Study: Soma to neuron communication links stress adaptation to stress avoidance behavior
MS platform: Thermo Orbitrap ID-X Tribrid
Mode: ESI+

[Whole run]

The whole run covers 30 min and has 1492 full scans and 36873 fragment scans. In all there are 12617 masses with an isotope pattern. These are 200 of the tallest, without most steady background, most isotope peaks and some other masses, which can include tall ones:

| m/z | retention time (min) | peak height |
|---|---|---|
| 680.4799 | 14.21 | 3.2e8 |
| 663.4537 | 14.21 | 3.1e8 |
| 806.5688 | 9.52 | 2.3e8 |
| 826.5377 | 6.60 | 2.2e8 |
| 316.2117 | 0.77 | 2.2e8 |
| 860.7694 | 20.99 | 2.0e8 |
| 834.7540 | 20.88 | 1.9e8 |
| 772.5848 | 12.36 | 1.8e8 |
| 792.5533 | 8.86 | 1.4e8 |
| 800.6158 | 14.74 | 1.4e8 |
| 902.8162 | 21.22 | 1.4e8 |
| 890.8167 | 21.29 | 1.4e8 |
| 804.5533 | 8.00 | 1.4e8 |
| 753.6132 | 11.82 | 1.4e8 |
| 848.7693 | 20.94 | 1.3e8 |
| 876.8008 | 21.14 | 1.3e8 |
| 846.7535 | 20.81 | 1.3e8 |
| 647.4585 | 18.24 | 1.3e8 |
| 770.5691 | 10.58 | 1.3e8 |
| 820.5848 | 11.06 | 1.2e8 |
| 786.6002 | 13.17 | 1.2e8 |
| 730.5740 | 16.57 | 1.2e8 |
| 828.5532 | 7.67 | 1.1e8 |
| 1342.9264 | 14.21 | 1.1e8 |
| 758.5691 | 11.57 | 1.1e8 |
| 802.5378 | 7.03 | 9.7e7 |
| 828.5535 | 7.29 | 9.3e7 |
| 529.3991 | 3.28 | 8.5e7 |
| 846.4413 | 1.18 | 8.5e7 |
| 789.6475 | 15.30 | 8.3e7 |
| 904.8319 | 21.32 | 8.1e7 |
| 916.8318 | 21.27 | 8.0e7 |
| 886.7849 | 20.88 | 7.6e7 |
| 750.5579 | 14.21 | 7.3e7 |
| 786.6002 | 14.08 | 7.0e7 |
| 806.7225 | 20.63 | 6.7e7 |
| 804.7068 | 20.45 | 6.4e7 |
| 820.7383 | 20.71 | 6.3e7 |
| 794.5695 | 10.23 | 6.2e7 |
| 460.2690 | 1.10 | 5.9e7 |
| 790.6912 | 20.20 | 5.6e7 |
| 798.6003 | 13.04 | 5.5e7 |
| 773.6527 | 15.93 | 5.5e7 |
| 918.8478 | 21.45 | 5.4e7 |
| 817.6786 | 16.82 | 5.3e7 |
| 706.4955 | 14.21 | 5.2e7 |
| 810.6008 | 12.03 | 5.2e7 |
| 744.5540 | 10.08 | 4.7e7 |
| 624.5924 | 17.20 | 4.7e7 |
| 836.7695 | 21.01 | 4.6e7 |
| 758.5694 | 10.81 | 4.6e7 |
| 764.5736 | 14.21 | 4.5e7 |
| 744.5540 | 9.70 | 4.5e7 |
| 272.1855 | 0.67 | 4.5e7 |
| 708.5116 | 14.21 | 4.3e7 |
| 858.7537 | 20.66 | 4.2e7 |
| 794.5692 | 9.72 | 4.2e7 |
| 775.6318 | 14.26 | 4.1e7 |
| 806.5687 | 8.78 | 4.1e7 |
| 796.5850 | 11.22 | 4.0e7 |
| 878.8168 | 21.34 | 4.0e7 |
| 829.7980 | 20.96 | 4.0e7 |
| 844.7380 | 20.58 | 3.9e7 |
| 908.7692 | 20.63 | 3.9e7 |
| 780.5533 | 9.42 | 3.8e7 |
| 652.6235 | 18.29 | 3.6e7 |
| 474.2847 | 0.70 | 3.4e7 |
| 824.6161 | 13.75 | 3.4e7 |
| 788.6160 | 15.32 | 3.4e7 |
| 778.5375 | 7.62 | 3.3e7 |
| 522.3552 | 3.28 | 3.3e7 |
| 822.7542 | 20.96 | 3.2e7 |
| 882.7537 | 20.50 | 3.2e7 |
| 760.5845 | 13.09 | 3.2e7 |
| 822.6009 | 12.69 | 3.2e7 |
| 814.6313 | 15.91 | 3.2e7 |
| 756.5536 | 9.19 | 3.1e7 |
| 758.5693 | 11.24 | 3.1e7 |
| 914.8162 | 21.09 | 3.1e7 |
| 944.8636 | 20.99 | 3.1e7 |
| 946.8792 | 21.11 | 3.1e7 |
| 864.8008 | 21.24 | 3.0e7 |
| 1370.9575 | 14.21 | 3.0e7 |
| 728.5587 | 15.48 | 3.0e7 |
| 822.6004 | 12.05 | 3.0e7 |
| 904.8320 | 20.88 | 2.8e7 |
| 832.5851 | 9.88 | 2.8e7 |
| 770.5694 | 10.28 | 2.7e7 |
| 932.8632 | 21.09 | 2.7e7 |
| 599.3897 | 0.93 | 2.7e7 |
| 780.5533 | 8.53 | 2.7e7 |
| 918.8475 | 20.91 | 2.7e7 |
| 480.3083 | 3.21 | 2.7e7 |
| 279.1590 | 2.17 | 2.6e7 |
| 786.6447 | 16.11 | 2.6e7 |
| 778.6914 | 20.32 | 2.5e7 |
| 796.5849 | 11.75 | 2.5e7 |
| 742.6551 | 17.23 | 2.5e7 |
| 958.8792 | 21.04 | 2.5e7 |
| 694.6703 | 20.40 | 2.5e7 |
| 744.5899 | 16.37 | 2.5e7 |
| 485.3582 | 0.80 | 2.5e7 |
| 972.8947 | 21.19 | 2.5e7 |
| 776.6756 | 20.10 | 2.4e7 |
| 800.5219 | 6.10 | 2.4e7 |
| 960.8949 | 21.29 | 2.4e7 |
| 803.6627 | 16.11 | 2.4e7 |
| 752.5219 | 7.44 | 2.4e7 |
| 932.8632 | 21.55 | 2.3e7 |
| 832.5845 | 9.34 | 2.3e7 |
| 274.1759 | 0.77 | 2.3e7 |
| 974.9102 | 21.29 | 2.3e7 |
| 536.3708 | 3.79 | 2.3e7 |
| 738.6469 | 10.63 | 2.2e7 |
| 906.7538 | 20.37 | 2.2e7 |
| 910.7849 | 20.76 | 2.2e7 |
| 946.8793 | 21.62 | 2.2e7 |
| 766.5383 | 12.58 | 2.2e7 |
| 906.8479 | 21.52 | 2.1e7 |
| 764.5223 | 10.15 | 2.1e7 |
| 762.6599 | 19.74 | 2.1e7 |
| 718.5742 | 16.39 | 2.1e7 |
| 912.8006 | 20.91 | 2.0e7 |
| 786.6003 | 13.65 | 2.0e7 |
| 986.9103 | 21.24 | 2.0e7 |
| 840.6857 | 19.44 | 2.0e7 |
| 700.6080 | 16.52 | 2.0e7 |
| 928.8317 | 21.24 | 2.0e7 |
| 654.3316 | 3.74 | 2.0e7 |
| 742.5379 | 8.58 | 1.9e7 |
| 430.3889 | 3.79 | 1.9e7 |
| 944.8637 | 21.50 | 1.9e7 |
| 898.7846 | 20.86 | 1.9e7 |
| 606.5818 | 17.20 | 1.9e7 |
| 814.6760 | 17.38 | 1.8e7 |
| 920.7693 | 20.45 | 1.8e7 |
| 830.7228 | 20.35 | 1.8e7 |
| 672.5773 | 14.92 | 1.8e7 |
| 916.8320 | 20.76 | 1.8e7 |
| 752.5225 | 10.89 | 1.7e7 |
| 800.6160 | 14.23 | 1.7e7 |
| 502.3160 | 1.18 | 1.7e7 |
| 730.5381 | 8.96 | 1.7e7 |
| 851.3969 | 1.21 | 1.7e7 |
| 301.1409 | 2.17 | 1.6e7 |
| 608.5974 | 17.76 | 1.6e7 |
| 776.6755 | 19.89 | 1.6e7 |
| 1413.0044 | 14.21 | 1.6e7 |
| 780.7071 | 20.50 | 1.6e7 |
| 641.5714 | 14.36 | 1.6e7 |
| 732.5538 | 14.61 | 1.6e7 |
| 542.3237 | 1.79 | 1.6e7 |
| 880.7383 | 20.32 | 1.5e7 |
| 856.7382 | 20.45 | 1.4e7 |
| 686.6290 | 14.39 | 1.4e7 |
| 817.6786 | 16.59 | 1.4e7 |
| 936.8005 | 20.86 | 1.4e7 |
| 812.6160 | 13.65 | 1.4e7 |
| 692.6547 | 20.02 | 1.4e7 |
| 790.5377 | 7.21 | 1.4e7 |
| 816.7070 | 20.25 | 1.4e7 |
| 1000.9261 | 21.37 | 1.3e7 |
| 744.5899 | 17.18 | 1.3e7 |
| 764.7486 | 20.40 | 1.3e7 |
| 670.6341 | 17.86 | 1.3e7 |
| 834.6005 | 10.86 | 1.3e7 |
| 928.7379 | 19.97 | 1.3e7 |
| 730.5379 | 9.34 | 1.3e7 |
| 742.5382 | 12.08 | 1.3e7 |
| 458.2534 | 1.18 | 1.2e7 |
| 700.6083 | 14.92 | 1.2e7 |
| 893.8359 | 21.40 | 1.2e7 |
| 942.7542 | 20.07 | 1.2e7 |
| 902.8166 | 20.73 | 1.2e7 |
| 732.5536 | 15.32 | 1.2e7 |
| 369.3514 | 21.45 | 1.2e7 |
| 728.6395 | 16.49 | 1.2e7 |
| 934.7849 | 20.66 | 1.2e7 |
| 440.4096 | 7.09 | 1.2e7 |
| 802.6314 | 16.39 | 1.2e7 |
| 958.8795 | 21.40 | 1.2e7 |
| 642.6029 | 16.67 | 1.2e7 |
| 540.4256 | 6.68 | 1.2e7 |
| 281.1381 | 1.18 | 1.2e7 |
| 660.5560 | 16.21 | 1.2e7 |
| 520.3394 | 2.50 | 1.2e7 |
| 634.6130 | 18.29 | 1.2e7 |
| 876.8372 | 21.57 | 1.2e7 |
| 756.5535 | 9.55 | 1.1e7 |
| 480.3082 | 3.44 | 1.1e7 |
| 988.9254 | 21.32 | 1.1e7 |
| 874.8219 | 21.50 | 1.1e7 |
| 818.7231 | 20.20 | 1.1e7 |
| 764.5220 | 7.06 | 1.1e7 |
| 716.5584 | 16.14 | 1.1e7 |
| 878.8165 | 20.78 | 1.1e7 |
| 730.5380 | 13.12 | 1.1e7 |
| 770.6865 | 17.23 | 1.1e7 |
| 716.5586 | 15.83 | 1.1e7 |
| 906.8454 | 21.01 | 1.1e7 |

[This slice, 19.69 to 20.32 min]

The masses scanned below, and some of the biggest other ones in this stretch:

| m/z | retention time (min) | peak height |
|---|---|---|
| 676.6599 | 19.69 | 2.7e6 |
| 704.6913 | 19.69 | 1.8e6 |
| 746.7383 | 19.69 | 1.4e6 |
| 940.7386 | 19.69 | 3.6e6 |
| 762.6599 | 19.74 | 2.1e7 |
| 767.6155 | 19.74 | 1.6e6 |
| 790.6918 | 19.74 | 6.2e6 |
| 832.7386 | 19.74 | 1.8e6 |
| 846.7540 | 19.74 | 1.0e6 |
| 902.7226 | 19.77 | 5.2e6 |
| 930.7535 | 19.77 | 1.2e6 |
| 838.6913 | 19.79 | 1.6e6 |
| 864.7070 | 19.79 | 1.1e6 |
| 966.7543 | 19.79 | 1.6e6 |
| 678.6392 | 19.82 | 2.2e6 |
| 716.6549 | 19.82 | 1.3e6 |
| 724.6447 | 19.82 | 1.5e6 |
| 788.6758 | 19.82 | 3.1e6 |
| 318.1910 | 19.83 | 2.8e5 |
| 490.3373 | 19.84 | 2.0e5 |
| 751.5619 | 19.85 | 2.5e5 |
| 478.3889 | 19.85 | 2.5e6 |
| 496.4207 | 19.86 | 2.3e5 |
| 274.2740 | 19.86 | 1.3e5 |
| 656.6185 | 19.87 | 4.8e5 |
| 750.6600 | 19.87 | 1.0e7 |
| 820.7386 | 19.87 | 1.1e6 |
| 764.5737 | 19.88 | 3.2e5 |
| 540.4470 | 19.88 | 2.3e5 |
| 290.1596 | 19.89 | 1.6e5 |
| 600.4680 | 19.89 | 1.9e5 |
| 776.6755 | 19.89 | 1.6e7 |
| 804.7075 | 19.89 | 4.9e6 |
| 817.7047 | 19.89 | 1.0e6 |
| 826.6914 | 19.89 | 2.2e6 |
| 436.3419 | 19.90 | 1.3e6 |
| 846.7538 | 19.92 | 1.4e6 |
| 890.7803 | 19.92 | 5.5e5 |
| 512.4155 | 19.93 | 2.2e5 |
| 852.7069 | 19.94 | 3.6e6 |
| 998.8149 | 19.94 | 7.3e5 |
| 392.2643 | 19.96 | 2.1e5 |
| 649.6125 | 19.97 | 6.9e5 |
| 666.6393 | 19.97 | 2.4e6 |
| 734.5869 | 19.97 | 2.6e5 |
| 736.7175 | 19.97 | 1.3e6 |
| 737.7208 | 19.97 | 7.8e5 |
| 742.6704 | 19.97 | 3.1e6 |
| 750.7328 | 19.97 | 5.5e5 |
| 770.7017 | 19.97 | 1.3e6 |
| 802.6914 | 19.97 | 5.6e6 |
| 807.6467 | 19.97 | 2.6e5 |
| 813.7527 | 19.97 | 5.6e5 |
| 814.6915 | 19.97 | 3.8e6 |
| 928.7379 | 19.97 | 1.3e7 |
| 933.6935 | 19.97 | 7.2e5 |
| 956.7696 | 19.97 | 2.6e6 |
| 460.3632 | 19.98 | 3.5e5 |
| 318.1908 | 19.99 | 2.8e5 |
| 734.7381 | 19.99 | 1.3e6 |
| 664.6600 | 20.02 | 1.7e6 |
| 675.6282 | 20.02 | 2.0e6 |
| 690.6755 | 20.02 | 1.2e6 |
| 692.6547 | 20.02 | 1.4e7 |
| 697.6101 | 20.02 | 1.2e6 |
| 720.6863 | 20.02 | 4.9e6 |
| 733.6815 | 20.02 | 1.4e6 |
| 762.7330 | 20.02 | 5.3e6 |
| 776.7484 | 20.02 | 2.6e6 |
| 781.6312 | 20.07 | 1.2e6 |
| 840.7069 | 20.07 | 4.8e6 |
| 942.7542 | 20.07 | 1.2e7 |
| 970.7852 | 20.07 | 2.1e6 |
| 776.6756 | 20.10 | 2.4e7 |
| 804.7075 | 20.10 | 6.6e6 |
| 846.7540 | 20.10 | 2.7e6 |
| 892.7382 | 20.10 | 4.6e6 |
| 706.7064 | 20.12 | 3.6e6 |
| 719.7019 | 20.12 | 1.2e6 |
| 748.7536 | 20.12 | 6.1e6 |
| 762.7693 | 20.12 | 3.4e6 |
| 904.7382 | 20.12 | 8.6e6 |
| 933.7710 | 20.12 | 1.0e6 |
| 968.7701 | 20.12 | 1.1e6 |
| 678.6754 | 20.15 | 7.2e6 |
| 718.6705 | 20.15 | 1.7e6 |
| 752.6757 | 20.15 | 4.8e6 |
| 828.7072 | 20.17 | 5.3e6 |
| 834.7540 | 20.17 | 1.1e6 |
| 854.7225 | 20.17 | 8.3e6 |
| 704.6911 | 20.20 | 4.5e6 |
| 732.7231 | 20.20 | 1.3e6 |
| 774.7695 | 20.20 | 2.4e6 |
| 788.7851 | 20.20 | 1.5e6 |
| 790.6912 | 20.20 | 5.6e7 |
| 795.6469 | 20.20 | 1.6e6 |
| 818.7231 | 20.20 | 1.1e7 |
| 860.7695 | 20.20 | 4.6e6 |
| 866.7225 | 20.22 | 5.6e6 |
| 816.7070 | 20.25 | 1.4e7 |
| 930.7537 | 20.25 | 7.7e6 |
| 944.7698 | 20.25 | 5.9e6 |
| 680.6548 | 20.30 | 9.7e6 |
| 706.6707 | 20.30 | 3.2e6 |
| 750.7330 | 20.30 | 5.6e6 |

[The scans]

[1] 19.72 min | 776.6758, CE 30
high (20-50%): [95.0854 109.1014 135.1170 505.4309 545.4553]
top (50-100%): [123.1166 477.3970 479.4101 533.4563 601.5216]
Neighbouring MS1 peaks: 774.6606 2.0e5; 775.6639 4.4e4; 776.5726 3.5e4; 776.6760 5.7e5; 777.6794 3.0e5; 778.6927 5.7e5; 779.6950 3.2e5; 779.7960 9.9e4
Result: triacylglycerol; TG 45:3; C48H86O6; [M+NH4]+.
Assigned peaks:
- 95.0854 C7H11+
- 109.1014 C8H13+
- 123.1166 C9H15+
- 135.1170 C10H15+
- 533.4563 C34H61O4+
- 545.4553 C35H61O4+

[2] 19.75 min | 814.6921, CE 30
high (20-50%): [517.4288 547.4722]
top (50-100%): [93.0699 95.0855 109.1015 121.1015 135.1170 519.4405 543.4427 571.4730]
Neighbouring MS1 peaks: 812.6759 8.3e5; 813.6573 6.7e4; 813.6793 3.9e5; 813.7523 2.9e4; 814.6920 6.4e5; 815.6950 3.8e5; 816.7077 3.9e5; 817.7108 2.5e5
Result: Level 3: TG 48:5 | C51H88O6 | [M+NH4]+.
Assigned peaks:
- 93.0699 C7H9+
- 95.0855 C7H11+
- 109.1015 C8H13+
- 121.1015 C9H13+
- 135.1170 C10H15+
- 519.4405 C33H59O4+
- 547.4722 C35H63O4+

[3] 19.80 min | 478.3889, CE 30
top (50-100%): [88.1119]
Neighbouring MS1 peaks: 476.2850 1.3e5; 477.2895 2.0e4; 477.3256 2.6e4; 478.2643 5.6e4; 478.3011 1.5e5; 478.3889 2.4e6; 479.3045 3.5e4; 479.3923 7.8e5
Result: The ion is C29H52NO4+. Estimated probability 0.97.
Assigned peaks:
- 88.1119 C5H14N+

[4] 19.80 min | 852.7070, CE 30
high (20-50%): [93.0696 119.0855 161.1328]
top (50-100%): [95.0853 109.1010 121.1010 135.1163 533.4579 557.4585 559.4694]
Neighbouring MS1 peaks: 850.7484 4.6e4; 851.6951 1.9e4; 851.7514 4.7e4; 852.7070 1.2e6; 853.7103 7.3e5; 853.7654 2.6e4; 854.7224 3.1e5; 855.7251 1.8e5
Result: The ion is C54H94NO6+. Estimated probability 1.00. Likely class: Glycerolipids.
Assigned peaks:
- 93.0696 C7H9+
- 95.0853 C7H11+
- 109.1010 C8H13+
- 119.0855 C9H11+
- 121.1010 C9H13+
- 135.1163 C10H15+
- 161.1328 C12H17+
- 533.4579 C37H59NO+•

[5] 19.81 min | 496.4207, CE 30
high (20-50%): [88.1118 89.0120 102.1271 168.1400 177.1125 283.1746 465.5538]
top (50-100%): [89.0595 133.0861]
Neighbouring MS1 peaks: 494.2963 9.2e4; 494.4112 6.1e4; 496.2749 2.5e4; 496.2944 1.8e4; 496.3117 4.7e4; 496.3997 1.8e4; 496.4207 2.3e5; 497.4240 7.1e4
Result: The ion is C26H58NO7+. Estimated probability 0.92.
Assigned peaks:
- 283.1746 C12H27O7+

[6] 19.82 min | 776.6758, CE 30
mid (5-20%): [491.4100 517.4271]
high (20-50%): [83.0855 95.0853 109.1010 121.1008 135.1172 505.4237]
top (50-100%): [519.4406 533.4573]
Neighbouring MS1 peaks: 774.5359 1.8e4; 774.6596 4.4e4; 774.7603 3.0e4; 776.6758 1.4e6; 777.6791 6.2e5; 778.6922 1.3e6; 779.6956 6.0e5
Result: Level 3: TG 45:3 | C48H86O6 | [M+NH4]+. Sum composition; the individual chains are not resolved.
Assigned peaks:
- 83.0855 C6H11+
- 95.0853 C7H11+
- 109.1010 C8H13+
- 121.1008 C9H13+
- 135.1172 C10H15+
- 491.4100 C31H55O4+
- 505.4237 C32H57O4+
- 519.4406 C33H59O4+

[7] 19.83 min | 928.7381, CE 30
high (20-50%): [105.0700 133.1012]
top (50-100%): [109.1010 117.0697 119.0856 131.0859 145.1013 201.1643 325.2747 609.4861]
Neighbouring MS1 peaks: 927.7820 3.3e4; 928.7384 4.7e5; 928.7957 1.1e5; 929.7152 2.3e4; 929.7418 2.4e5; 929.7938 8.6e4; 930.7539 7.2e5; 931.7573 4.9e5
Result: The ion is C60H98NO6+. Estimated probability 1.00. Likely class: Glycerolipids.
Assigned peaks:
- 105.0700 C8H9+
- 109.1010 C8H13+
- 117.0697 C9H9+
- 119.0856 C9H11+
- 131.0859 C10H11+
- 133.1012 C10H13+
- 145.1013 C11H13+
- 201.1643 C15H21+
- 609.4861 C40H65O4+

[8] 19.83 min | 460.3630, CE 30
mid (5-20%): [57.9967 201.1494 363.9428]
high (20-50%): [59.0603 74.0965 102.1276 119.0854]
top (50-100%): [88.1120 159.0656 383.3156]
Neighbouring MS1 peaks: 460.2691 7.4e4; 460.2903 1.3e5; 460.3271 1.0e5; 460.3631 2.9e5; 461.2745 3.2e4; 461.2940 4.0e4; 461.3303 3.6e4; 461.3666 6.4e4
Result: The ion is C25H50NO6+. Estimated probability 0.96.
Assigned peaks:
- 119.0854 C9H11+
- 159.0656 C7H11O4+
- 383.3156 C23H43O4+

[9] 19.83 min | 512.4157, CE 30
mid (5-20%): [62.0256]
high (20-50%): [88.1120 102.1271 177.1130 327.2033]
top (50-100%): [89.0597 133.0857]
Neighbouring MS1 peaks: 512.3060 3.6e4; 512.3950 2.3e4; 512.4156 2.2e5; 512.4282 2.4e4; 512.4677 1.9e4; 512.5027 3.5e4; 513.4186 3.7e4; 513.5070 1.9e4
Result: The ion is C26H58NO8+. Estimated probability 0.99. Likely class: Organooxygen compounds.
Assigned peaks:
- 89.0597 C4H9O2+
- 133.0857 C6H13O3+

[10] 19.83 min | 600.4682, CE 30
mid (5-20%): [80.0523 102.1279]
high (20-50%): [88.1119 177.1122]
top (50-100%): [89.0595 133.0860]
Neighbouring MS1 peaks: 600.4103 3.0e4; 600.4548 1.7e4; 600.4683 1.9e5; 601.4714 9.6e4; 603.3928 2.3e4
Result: The ion is C30H66NO10+. Estimated probability 0.90. Likely class: Organooxygen compounds.
Assigned peaks:
- 89.0595 C4H9O2+
- 133.0860 C6H13O3+
- 177.1122 C8H17O4+

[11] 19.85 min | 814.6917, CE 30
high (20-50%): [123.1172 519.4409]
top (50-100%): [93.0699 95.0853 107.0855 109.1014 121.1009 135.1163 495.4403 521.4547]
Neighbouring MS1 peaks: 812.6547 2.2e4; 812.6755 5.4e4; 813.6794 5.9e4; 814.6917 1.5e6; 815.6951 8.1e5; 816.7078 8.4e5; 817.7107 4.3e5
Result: [M+NH4]+ of TG 48:5, C51H88O6 (rule-based lipid annotation).
Assigned peaks:
- 93.0699 C7H9+
- 95.0853 C7H11+
- 107.0855 C8H11+
- 109.1014 C8H13+
- 121.1009 C9H13+
- 123.1172 C9H15+
- 135.1163 C10H15+
- 495.4403 C31H59O4+
- 519.4409 C33H59O4+
- 521.4547 C33H61O4+

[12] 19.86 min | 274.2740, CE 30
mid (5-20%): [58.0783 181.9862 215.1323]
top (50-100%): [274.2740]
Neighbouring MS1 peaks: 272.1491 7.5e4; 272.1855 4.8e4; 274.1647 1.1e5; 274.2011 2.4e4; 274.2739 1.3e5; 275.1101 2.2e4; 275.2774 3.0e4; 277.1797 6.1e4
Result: Ion formula probably C16H36NO2+. The spectrum may be mixed.

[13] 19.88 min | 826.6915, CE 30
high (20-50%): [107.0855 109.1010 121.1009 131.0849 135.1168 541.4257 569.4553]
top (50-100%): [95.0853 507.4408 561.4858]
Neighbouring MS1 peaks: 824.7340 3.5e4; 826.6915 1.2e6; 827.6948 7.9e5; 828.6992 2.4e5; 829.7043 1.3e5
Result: Likely formula C52H88O6 ([M+NH4]+, ion C52H92NO6+). Estimated probability 1.00. Likely class: Glycerolipids.
Assigned peaks:
- 95.0853 C7H11+
- 107.0855 C8H11+
- 109.1010 C8H13+
- 121.1009 C9H13+
- 131.0849 C10H11+
- 135.1168 C10H15+
- 507.4408 C32H59O4+
- 541.4257 C35H57O4+
- 561.4858 C36H65O4+
- 569.4553 C37H61O4+

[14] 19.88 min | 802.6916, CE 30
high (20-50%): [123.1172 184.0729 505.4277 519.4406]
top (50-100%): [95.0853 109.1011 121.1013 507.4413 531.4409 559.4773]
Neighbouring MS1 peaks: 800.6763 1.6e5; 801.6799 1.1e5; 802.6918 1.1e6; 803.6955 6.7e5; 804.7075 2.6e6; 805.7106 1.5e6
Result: [M+NH4]+ of TG 47:4, C50H88O6 (rule-based lipid annotation).
Assigned peaks:
- 95.0853 C7H11+
- 109.1011 C8H13+
- 121.1013 C9H13+
- 123.1172 C9H15+
- 507.4413 C32H59O4+
- 519.4406 C33H59O4+
- 531.4409 C34H59O4+

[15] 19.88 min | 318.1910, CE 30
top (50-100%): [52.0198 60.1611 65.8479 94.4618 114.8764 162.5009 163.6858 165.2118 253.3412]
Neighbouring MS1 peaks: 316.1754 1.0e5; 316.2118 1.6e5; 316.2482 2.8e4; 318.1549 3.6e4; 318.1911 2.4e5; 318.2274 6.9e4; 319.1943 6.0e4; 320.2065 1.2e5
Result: Ion formula probably C15H28NO6+. A better scan would help confirm this. Much of the strong signal is not assigned to this ion.

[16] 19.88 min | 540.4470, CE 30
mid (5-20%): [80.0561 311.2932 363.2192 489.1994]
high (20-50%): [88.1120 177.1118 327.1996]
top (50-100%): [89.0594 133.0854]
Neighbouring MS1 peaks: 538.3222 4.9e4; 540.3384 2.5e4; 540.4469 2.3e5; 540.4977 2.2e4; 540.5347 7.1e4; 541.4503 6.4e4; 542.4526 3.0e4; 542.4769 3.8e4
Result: The ion is C28H62NO8+. Estimated probability 0.98. Likely class: Organooxygen compounds.

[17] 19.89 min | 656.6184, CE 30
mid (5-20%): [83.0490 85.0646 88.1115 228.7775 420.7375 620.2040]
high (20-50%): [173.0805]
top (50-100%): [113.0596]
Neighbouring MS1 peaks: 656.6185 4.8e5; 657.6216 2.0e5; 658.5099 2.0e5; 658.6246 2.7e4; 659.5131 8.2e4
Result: Ion formula probably C40H82NO5+. A better scan would help confirm this. Estimated probability 0.88.
Assigned peaks:
- 83.0490 C5H7O+
- 85.0646 C5H9O+
- 88.1115 C5H14N+
- 113.0596 C6H9O2+
- 173.0805 C8H13O4+

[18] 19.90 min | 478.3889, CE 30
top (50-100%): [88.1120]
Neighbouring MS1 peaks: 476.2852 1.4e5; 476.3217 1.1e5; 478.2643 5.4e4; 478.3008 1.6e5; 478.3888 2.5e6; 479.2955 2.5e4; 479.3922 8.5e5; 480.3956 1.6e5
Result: The ion is C29H52NO4+. Estimated probability 0.94. Likely class: Steroids and steroid derivatives.
Assigned peaks:
- 88.1120 C5H14N+

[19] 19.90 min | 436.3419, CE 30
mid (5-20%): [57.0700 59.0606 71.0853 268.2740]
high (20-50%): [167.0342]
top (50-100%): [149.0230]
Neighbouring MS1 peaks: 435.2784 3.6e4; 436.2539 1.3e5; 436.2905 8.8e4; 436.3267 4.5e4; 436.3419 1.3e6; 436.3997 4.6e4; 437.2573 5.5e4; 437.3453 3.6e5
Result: Likely formula C26H42O4 ([M+NH4]+, ion C26H46NO4+). Estimated probability 0.95. Likely class: Benzene and substituted derivatives.
Assigned peaks:
- 57.0700 C4H9+
- 71.0853 C5H11+
- 149.0230 C8H5O3+
- 167.0342 C8H7O4+

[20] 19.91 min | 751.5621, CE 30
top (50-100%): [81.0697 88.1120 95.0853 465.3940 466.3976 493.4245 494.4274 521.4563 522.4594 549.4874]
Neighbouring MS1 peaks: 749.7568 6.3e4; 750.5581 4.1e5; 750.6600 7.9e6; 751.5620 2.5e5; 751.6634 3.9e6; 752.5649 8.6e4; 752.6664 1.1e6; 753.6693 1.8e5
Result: Small ions: 95.0853 C7H11+, 88.1120 C5H14N+, 81.0697 C6H9+. No confident formula. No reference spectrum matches. The spectrum may be mixed.

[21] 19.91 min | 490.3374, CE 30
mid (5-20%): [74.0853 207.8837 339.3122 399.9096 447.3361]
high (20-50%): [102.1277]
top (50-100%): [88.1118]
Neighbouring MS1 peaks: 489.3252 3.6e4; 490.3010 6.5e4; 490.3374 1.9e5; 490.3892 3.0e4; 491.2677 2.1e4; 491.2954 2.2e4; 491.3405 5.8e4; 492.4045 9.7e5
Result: Tentative formulas, best first: C25H48NO8+, score 0.57. Under C25H48NO8+: assigned product ions: 102.1277 C6H16N+, 88.1118 C5H14N+. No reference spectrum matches.

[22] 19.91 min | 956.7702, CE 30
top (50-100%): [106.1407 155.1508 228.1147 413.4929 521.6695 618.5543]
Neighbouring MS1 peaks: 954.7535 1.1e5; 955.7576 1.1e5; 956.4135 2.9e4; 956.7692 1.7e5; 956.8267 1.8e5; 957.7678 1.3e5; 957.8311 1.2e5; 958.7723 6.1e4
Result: Ion formula probably C62H102NO6+. Much of the strong signal is not assigned to this ion. The spectrum may be mixed.

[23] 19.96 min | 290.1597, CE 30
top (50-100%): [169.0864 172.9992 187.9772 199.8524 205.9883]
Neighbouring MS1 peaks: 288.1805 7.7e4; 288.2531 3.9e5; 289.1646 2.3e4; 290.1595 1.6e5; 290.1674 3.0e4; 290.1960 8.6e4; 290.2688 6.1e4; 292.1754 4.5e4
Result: Ion formula probably C13H24NO6+. Much of the strong signal is not assigned to this ion. The spectrum may be mixed.

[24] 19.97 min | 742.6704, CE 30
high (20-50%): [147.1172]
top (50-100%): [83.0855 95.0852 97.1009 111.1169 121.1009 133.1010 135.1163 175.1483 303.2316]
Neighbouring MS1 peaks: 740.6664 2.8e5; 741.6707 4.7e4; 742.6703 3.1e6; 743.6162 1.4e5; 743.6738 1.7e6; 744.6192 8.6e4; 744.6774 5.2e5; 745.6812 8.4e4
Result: Likely formula C48H84O4 ([M+NH4]+, ion C48H88NO4+). Estimated probability 0.87.
Assigned peaks:
- 83.0855 C6H11+
- 95.0852 C7H11+
- 97.1009 C7H13+
- 111.1169 C8H15+
- 121.1009 C9H13+
- 133.1010 C10H13+
- 135.1163 C10H15+
- 147.1172 C11H15+
- 175.1483 C13H19+
- 303.2316 C20H31O2+

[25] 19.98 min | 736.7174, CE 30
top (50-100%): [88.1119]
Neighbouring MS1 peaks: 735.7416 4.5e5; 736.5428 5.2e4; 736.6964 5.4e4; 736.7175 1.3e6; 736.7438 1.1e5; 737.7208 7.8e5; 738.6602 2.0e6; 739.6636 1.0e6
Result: Ion formula probably C47H94NO4+. A better scan would help confirm this. Estimated probability 0.81.

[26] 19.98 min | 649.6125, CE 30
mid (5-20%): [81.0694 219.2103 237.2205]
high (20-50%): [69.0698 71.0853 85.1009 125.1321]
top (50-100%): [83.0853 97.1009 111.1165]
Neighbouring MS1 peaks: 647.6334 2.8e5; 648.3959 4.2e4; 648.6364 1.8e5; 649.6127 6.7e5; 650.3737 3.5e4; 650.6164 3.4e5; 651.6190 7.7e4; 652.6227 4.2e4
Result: Ion formula probably C42H81O4+. Estimated probability 0.80.
Assigned peaks:
- 69.0698 C5H9+
- 71.0853 C5H11+
- 81.0694 C6H9+
- 83.0853 C6H11+
- 85.1009 C6H13+
- 97.1009 C7H13+
- 111.1165 C8H15+
- 125.1321 C9H17+
- 219.2103 C16H27+
- 237.2205 C16H29O+

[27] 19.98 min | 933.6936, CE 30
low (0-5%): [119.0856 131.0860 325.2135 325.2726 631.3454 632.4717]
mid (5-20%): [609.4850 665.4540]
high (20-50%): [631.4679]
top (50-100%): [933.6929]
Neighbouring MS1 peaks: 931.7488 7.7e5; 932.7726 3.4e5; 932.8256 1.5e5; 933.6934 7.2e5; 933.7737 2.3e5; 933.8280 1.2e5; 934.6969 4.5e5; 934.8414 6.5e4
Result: Ion formula probably C60H94NaO6+.
Assigned peaks:
- 119.0856 C9H11+
- 131.0860 C10H11+
- 325.2135 C20H30NaO2+
- 325.2726 C20H37O3+
- 631.4679 C40H64NaO4+
- 933.6929 precursor

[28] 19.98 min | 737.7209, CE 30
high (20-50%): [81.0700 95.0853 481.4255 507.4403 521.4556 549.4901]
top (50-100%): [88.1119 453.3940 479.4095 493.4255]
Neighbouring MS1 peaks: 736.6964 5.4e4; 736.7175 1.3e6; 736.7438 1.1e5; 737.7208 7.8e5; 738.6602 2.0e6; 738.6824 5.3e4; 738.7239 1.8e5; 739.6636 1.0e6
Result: Ion formula probably C47H94NO4+. What was isolated is the M+1 isotope of that ion. Estimated probability 0.69.

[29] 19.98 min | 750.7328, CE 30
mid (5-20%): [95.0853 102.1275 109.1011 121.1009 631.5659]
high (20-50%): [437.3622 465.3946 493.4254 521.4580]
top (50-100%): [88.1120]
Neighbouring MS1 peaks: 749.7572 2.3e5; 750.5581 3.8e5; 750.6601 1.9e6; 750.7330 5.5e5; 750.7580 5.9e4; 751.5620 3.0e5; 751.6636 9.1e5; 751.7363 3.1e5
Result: Small ions: 121.1009 C9H13+, 109.1011 C8H13+, 102.1275 C6H16N+, 95.0853 C7H11+, 88.1120 C5H14N+. Tentative formulas, best first: C48H96NO4+, score 0.47. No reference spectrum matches. The spectrum may be mixed.

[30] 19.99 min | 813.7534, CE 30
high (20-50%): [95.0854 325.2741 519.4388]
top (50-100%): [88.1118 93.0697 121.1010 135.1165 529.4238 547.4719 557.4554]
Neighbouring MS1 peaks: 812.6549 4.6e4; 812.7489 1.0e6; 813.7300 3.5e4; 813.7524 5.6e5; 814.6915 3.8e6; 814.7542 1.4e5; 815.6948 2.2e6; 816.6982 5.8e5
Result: Small ions: 135.1165 C10H15+, 121.1010 C9H13+, 95.0854 C7H11+, 93.0697 C7H9+, 88.1118 C5H14N+. No confident formula. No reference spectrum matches.

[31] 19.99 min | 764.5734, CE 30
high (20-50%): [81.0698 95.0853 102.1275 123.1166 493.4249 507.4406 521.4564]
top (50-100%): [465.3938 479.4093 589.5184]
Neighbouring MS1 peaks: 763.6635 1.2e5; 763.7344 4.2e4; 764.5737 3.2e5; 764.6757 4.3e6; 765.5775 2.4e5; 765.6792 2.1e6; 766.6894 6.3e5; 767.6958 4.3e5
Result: Small ions: 123.1166 C9H15+, 102.1275 C6H16N+, 95.0853 C7H11+, 81.0698 C6H9+. No confident formula. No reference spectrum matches. The spectrum may be mixed.

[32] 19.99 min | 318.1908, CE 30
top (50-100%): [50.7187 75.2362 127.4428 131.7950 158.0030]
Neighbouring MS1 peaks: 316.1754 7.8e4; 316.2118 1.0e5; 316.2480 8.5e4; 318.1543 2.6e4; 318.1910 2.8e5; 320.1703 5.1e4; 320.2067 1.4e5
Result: Ion formula probably C15H28NO6+. A better scan would help confirm this. Much of the strong signal is not assigned to this ion.

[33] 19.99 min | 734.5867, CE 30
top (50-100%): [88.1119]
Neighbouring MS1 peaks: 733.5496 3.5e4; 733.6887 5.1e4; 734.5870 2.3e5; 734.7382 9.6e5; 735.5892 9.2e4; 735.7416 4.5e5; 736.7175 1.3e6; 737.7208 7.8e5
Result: Small ions: 88.1119 C5H14N+. Tentative formulas, best first: C51H76NO2+, score 0.48. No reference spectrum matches. The spectrum may be mixed.

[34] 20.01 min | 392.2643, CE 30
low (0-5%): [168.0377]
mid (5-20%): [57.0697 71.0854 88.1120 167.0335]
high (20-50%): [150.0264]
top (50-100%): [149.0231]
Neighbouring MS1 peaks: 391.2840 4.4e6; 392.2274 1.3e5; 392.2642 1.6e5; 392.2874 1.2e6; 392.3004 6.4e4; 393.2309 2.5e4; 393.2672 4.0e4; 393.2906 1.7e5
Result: Small ions: 88.1120 C5H14N+, 71.0854 C5H11+, 57.0697 C4H9+. No confident formula. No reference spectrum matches. The spectrum may be mixed.

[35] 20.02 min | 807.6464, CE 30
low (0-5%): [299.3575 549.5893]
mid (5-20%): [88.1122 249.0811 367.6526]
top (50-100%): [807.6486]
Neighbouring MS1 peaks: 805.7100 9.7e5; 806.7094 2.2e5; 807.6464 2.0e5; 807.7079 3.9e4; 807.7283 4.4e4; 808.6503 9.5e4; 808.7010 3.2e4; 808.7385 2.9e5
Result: Appears at about the same time as scan 14, and together they fit one molecule, C50H88O6, as [M+NH4]+ there and [M+Na]+ here. The ion is then C50H88NaO6+.

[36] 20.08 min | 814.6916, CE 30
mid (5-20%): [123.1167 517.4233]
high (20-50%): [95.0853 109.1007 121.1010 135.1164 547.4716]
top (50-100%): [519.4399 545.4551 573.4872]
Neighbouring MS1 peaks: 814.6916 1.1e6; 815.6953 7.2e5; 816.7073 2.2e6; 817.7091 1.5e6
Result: Ion formula probably C51H92NO6+.
Assigned peaks:
- 95.0853 C7H11+
- 109.1007 C8H13+
- 121.1010 C9H13+
- 123.1167 C9H15+
- 135.1164 C10H15+
- 517.4233 C33H57O4+
- 519.4399 C33H59O4+
- 545.4551 C35H61O4+
- 547.4716 C35H63O4+
- 573.4872 C37H65O4+

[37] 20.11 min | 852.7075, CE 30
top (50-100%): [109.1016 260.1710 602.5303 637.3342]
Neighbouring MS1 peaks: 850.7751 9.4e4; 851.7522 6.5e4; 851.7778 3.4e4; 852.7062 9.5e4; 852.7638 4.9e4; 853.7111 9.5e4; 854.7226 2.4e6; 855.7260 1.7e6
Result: Ion formula probably C54H94NO6+. Estimated probability 0.82.
Assigned peaks:
- 109.1016 C8H13+
- 602.5303 C42H68NO+

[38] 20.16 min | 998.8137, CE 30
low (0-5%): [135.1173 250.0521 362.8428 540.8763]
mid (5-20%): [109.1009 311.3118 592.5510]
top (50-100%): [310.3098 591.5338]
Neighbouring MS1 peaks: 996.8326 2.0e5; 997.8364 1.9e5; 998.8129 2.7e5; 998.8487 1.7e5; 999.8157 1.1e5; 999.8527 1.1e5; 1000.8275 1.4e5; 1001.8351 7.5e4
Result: Likely formula C58H112NO9P ([M+H]+, ion C58H113NO9P+). Estimated probability 0.94. Likely class: Glycerophospholipids.
Assigned peaks:
- 109.1009 C8H13+
- 135.1173 C10H15+
- 310.3098 C20H40NO+
- 591.5338 C38H71O4+
Possible structures for C58H112NO9P [M+H]+ (probability):
- 0.11 CCCCCCCCC=CCCCCCCCC(=O)OC(COC(=O)CCCCCCCCCCCCCCCC)COP(=O)(O)OCCNC(=O)CCCCCCCCCCCCCCCCC
- 0.08 CCCCCCCCC=CCCCCCCCC(=O)OCC(COP(=O)(O)OCCNC(=O)CCCCCCCCCCCCCCCCC)OC(=O)CCCCCCCCCCCCCCCC
- 0.81 not listed

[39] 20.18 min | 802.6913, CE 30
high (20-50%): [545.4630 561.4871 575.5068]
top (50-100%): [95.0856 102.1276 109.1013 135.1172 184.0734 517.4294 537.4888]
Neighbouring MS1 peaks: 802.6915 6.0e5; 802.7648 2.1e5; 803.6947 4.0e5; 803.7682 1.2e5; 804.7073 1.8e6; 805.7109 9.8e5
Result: Small ions: 109.1013 C8H13+, 102.1276 C6H16N+, 95.0856 C7H11+. No confident formula. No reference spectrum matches.

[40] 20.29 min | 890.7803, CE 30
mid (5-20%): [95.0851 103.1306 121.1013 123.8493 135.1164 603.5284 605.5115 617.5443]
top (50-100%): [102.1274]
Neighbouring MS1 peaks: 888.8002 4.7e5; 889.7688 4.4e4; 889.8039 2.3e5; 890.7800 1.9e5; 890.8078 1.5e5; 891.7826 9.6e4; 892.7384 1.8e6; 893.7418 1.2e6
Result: The ion is C55H104NO7+. Estimated probability 0.92. Likely class: Glycerolipids. A better scan would help confirm this.
Assigned peaks:
- 95.0851 C7H11+
- 121.1013 C9H13+
- 135.1164 C10H15+
- 605.5115 C38H69O5+

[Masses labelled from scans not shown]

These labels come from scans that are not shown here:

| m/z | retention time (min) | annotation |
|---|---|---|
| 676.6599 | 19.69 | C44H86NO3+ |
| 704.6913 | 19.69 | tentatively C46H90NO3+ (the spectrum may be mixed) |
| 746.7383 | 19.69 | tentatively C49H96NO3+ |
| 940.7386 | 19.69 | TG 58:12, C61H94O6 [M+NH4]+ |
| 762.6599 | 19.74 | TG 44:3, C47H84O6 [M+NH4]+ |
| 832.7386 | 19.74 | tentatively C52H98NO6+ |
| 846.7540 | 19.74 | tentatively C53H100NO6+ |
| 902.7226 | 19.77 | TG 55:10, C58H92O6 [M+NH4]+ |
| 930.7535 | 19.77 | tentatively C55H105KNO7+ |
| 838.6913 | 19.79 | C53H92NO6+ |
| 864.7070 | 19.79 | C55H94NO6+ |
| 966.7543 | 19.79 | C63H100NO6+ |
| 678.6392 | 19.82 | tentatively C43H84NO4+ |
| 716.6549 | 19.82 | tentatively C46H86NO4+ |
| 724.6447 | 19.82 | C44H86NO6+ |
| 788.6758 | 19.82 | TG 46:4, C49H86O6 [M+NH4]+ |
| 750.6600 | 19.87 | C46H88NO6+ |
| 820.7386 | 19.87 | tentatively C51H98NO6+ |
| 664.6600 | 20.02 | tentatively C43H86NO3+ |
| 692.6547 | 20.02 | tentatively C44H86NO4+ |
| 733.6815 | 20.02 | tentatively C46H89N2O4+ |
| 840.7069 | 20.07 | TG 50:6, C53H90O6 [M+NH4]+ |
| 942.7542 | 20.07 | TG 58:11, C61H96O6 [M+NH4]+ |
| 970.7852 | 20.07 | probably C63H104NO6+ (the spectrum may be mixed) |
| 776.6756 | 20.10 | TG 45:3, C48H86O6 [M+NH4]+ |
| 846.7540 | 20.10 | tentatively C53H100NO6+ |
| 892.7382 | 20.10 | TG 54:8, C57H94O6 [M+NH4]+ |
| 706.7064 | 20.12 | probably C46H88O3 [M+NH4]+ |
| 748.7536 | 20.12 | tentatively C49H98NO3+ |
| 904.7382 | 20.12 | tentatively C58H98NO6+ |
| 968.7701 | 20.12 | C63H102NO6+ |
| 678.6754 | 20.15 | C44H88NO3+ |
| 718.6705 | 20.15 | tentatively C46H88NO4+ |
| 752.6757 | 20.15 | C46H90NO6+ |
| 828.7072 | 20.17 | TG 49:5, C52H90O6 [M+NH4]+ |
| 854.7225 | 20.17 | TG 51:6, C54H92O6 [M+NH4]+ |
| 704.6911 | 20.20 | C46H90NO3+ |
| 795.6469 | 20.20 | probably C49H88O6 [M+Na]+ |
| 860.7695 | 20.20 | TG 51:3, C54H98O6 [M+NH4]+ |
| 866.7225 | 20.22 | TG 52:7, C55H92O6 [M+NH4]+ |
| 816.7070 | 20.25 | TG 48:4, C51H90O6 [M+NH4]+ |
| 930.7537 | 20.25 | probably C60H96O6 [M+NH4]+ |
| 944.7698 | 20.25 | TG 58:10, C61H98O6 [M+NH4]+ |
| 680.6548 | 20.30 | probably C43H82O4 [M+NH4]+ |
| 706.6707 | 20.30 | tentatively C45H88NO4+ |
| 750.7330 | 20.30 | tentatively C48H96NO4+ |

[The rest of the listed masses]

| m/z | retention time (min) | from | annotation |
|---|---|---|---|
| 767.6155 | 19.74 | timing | probably [M+Na]+ of the molecule that gives 762.6599 (TG 44:3) |
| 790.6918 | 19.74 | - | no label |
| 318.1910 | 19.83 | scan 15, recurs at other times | tentatively C15H28NO6+ (the spectrum may be mixed) (perhaps background, or a peak's tail) |
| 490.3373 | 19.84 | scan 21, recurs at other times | no label (perhaps background, or a peak's tail) |
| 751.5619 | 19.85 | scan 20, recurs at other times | no label (perhaps background, or a peak's tail) |
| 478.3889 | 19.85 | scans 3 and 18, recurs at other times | C29H52NO4+ (perhaps background, or a peak's tail) |
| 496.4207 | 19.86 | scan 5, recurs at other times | C26H58NO7+ (perhaps background, or a peak's tail) |
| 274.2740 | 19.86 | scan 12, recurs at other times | tentatively C16H36NO2+ (the spectrum may be mixed) (perhaps background, or a peak's tail) |
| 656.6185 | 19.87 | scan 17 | tentatively C40H82NO5+ |
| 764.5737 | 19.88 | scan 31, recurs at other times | no label (perhaps background, or a peak's tail) |
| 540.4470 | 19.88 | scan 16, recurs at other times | C28H62NO8+ (perhaps background, or a peak's tail) |
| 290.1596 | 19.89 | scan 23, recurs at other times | tentatively C13H24NO6+ (the spectrum may be mixed) (perhaps background, or a peak's tail) |
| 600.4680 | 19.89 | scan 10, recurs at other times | C30H66NO10+ (perhaps background, or a peak's tail) |
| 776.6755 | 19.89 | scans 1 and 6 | TG 45:3, C48H86O6 [M+NH4]+ |
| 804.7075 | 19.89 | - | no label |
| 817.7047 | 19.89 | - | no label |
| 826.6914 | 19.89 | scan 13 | probably C52H88O6 [M+NH4]+ |
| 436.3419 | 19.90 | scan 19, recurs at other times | probably C26H42O4 [M+NH4]+ (perhaps background, or a peak's tail) |
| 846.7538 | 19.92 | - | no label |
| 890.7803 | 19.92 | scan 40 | probably C55H104NO7+ |
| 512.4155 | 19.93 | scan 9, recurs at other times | C26H58NO8+ (perhaps background, or a peak's tail) |
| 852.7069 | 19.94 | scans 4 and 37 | C54H94NO6+ |
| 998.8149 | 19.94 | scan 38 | probably C58H112NO9P [M+H]+ |
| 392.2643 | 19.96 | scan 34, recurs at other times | no label (perhaps background, or a peak's tail) |
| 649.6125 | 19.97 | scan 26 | tentatively C42H81O4+ |
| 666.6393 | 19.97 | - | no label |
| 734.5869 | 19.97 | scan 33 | no label |
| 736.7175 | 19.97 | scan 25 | tentatively C47H94NO4+ |
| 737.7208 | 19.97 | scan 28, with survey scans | probably an isotope peak of 736.7175 |
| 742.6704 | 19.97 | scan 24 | probably C48H84O4 [M+NH4]+ |
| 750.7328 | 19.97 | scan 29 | no label |
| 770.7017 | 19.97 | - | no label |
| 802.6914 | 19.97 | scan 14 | TG 47:4, C50H88O6 [M+NH4]+ |
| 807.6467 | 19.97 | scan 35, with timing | probably [M+Na]+ of the molecule that gives 802.6914 (TG 47:4) |
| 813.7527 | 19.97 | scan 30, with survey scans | probably an isotope peak of 812.7491 |
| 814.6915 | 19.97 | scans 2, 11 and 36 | TG 48:5, C51H88O6 [M+NH4]+ |
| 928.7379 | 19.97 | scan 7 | C60H98NO6+ |
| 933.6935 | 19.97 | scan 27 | tentatively C60H94NaO6+ |
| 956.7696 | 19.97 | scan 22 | tentatively C62H102NO6+ (the spectrum may be mixed) |
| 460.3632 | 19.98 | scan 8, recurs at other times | C25H50NO6+ (perhaps background, or a peak's tail) |
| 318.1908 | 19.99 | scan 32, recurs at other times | tentatively C15H28NO6+ (the spectrum may be mixed) (perhaps background, or a peak's tail) |
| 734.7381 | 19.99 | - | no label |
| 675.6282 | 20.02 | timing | probably [M+H]+ of the molecule that gives 692.6547 (tentatively C44H82O4) |
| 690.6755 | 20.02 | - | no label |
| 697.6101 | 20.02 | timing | probably [M+Na]+ of the molecule that gives 692.6547 (tentatively C44H82O4) |
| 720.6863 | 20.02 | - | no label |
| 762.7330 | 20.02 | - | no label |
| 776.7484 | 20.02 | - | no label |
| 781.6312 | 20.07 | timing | probably [M+Na]+ of the molecule that gives 776.6756 (TG 45:3) |
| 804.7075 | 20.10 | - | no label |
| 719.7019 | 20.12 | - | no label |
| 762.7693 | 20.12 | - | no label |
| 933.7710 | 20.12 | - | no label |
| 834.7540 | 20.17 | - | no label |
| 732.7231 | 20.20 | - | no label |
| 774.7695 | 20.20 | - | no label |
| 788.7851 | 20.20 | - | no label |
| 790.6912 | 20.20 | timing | probably [M+NH4]+ of the molecule that gives 795.6469 (C49H88O6) |
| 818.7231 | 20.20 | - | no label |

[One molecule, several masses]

- At 19.74 min, 2 masses probably come from one molecule, TG 44:3 (C47H84O6): 762.6599 [M+NH4]+ and 767.6155 [M+Na]+.
- At 19.97 min, 2 masses probably come from one molecule, TG 47:4 (C50H88O6): 802.6914 [M+NH4]+ and 807.6467 [M+Na]+.
- At 20.02 min, 3 masses probably come from one molecule, C44H82O4: 692.6547 [M+NH4]+, 675.6282 [M+H]+ and 697.6101 [M+Na]+.
- At 20.10 min, 2 masses probably come from one molecule, TG 45:3 (C48H86O6): 776.6756 [M+NH4]+ and 781.6312 [M+Na]+.
- At 20.20 min, 2 masses probably come from one molecule, C49H88O6: 795.6469 [M+Na]+ and 790.6912 [M+NH4]+.